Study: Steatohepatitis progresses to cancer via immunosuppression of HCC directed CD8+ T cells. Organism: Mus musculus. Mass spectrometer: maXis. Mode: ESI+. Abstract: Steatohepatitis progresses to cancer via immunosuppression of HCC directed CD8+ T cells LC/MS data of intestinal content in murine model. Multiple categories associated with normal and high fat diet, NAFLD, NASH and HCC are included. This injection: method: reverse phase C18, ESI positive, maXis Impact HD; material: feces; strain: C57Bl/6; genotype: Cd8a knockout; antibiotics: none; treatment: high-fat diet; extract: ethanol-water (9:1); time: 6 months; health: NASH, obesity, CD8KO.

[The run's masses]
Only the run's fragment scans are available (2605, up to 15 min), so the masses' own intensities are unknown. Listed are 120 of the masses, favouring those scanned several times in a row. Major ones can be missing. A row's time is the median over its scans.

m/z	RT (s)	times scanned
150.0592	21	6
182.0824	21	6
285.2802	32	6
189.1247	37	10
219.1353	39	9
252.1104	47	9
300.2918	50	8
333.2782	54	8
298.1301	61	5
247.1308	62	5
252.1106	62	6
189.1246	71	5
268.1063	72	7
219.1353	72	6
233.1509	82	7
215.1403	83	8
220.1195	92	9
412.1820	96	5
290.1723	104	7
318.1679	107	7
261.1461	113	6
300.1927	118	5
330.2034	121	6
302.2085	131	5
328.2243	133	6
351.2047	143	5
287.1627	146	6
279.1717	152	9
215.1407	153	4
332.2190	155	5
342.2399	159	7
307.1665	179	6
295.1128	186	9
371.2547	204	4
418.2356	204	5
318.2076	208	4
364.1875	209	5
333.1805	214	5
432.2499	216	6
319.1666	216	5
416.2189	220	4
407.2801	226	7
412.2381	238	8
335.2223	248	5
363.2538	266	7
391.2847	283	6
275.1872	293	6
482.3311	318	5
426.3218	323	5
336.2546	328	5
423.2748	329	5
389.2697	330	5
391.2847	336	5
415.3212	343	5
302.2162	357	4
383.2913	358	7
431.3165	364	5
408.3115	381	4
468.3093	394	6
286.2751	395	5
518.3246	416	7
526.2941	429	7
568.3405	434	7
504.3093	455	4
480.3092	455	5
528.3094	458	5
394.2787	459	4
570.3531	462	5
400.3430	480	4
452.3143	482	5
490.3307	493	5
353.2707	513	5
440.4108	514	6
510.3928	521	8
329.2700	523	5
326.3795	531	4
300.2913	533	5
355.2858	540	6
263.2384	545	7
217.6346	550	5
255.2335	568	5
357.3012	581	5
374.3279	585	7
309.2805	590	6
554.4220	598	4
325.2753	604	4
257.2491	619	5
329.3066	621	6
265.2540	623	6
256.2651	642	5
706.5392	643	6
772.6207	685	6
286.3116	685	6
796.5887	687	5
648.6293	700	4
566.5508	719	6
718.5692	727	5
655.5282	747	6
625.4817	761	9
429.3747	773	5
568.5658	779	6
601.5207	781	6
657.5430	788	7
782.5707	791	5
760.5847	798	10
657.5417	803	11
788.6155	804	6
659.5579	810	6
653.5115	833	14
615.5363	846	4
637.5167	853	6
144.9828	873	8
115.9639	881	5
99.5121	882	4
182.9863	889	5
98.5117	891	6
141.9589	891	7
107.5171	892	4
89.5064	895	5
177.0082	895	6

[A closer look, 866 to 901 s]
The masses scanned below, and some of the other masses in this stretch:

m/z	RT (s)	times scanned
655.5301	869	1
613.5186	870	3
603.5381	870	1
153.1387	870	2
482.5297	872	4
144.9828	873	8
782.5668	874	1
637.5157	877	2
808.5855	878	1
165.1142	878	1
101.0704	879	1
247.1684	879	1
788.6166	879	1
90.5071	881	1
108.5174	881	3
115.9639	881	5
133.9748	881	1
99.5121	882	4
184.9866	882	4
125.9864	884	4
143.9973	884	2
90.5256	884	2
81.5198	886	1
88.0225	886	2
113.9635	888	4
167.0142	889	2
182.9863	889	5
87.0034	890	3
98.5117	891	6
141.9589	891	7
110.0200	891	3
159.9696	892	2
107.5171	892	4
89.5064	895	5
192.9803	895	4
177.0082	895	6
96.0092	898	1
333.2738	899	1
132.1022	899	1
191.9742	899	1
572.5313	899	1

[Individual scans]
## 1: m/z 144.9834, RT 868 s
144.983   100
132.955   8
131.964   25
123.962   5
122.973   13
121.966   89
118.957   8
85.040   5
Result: Ion formula probably C5H2N2NaS+. A better scan would help confirm this. Much of the strong signal is not assigned to this ion.

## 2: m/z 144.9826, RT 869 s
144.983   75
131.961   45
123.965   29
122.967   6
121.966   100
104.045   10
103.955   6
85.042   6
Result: Likely inorganic or metal-containing ion. Estimated probability 0.80.

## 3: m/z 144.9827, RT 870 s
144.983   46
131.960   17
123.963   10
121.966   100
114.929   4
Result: Likely inorganic or metal-containing ion. Estimated probability 0.80.

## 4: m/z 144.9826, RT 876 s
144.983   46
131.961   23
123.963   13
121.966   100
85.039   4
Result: Likely inorganic or metal-containing ion. Estimated probability 0.80.

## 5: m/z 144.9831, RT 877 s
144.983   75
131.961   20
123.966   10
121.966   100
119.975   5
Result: Likely inorganic or metal-containing ion. Estimated probability 0.80.

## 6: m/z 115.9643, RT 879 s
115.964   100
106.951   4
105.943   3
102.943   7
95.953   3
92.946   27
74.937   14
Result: Likely inorganic or metal-containing ion. A better scan would help confirm this. Estimated probability 0.78.

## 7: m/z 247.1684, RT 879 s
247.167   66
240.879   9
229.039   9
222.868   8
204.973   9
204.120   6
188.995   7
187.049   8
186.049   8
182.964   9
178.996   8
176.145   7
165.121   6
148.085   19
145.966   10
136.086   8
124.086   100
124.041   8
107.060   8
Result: Ion formula probably C12H19N6+. Estimated probability 0.59.
Fragment ions:
  107.060 = C6H7N2+
  124.086 = C6H10N3+
  136.086 = C7H10N3+
  247.167 = precursor

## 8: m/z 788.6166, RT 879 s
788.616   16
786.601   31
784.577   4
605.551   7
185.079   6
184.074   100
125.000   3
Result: Lipid: PC 36:1 (C44H86NO8P, [M+H]+).
Fragment ions:
  605.551 = C39H73O4+
  788.616 = precursor

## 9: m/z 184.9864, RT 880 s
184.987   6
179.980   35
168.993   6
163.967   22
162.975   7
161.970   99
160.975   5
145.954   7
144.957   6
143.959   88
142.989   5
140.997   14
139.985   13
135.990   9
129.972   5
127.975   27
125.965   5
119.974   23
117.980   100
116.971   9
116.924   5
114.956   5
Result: Likely inorganic or metal-containing ion. Estimated probability 0.80.

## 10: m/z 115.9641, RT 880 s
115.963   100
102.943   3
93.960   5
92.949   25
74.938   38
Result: Likely inorganic or metal-containing ion. Estimated probability 0.80.

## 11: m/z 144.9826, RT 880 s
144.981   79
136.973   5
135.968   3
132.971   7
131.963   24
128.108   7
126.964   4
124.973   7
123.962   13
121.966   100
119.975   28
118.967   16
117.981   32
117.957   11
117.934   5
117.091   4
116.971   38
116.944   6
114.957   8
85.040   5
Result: Likely inorganic or metal-containing ion. Estimated probability 0.80.

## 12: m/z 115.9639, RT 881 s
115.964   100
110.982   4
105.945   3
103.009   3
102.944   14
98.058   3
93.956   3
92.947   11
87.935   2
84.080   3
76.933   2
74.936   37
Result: Likely inorganic or metal-containing ion. A better scan would help confirm this. Estimated probability 0.78.

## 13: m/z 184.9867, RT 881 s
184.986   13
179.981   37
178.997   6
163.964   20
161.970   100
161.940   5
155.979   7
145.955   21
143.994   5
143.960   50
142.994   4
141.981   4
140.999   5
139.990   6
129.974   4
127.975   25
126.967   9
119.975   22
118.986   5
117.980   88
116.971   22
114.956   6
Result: Likely inorganic or metal-containing ion. Estimated probability 0.80.

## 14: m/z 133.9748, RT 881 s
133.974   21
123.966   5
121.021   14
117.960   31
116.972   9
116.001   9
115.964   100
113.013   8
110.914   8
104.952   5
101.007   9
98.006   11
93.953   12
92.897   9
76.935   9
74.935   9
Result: Likely inorganic or metal-containing ion. Estimated probability 0.80.

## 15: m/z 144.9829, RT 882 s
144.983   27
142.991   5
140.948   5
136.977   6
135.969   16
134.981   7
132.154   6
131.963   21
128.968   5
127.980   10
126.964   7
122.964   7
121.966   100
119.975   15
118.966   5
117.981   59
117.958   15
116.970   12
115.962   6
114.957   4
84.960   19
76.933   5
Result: Likely inorganic or metal-containing ion. Estimated probability 0.80.

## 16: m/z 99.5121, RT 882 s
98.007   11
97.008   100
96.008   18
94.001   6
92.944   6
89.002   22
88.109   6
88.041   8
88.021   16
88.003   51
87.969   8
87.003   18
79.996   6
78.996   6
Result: No annotation.

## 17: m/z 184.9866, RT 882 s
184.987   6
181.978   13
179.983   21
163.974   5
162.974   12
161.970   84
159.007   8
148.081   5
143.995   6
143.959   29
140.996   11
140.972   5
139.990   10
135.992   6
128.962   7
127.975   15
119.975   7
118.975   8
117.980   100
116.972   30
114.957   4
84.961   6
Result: Likely inorganic or metal-containing ion. Estimated probability 0.80.

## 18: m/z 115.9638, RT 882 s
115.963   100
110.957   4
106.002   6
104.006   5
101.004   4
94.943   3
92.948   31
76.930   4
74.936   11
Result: Likely inorganic or metal-containing ion. Estimated probability 0.80.

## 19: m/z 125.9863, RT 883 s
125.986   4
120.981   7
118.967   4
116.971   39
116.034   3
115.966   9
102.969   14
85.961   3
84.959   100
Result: Likely inorganic or metal-containing ion. Estimated probability 0.80.

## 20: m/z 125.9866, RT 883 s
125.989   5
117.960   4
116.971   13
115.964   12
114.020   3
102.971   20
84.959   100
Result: Likely inorganic or metal-containing ion. Estimated probability 0.80.

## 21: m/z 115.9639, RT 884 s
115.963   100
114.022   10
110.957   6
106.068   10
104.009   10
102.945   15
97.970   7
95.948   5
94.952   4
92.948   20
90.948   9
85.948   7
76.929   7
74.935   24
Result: Likely inorganic or metal-containing ion. A better scan would help confirm this. Estimated probability 0.78.

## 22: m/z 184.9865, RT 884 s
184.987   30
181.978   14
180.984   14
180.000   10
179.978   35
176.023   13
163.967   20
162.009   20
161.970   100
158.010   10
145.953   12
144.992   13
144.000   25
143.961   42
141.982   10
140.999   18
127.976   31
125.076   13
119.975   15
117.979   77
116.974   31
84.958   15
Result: Likely inorganic or metal-containing ion. Estimated probability 0.80.

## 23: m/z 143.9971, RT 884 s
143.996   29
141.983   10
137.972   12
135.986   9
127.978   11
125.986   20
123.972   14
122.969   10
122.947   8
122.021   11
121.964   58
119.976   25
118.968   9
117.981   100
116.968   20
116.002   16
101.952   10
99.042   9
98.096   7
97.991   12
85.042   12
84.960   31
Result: Likely inorganic or metal-containing ion. Estimated probability 0.80.

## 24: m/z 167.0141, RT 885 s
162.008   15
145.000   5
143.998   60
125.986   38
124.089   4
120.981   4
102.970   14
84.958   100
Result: Likely manganese adduct ion: MnC6H10NO+. Estimated probability 0.63.

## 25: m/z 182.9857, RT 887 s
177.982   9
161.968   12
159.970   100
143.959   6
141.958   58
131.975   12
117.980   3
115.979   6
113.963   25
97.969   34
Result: Likely inorganic or metal-containing ion. Estimated probability 0.80.

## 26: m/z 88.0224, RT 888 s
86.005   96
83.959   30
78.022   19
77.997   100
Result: The ion is C3H6NS+. A better scan would help confirm this.

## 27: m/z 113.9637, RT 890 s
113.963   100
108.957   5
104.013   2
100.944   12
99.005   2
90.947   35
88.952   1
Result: Likely inorganic or metal-containing ion. Estimated probability 0.80.

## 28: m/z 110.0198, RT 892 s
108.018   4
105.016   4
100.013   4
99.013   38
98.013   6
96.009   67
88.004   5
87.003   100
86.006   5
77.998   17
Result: Likely inorganic or metal-containing ion. Estimated probability 0.81.

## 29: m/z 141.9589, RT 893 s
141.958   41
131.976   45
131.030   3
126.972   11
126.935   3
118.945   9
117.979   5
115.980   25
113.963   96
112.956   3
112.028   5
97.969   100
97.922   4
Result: Likely inorganic or metal-containing ion. Estimated probability 0.80.

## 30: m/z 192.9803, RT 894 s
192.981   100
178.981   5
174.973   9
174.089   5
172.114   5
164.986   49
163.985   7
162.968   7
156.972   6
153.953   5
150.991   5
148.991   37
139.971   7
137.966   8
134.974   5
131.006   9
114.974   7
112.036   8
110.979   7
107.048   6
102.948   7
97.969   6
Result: Ion formula probably C5H5O6S+.

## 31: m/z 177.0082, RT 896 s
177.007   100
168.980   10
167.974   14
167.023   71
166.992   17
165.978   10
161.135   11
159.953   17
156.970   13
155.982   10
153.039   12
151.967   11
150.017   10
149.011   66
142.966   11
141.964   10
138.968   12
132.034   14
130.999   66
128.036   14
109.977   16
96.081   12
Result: Likely metal adduct ion. A better scan would help confirm this. Estimated probability 0.94.

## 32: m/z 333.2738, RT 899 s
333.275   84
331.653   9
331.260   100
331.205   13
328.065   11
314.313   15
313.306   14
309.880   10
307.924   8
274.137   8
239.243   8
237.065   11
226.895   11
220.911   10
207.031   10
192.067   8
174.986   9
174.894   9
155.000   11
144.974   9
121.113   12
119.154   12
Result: Ion formula probably C20H38NaO2+. This ion alone may not settle the call.

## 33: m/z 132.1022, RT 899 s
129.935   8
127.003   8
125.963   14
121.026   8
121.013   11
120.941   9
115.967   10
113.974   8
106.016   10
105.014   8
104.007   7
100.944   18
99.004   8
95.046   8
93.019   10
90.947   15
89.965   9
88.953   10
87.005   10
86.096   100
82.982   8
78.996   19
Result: The ion is C6H14NO2+. Estimated probability 0.98.
Fragment ions:
  86.096 = C5H12N+
Possible structures for C6H13NO2 [M+H]+ (probability):
  Leucine, CC(C)CC(N)C(=O)O: 0.07
  Isoleucine, CCC(C)C(N)C(=O)O: 0.05
  other: 0.88

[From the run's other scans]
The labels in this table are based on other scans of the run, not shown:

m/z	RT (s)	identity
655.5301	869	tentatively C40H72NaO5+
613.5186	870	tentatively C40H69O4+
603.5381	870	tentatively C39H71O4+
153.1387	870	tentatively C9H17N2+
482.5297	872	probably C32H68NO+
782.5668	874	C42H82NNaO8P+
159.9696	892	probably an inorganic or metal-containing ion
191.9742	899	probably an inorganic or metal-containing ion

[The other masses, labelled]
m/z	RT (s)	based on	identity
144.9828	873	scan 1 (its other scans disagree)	tentatively C5H2N2NaS+ (the spectrum may be mixed)
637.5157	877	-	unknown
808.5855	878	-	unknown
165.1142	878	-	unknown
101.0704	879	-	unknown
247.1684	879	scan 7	tentatively C12H19N6+
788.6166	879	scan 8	PC 36:1, C44H86NO8P [M+H]+
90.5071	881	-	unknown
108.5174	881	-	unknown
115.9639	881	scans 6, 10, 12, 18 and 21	probably an inorganic or metal-containing ion
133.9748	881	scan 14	probably an inorganic or metal-containing ion
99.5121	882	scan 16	unknown
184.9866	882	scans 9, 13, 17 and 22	probably an inorganic or metal-containing ion
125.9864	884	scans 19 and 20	probably an inorganic or metal-containing ion
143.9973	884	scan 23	probably an inorganic or metal-containing ion
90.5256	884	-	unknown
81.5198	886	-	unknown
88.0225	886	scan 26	probably C3H6NS+
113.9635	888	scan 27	probably an inorganic or metal-containing ion
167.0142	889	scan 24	probably a manganese adduct ion
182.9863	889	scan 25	probably an inorganic or metal-containing ion
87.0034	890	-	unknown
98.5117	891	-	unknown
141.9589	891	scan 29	probably an inorganic or metal-containing ion
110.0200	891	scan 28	probably an inorganic or metal-containing ion
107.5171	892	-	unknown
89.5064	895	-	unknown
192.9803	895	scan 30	tentatively C5H5O6S+
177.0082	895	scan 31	probably a metal adduct ion
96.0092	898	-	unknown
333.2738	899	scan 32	tentatively C20H38NaO2+
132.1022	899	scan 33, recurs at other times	C6H14NO2+ (perhaps background, or a peak's tail)
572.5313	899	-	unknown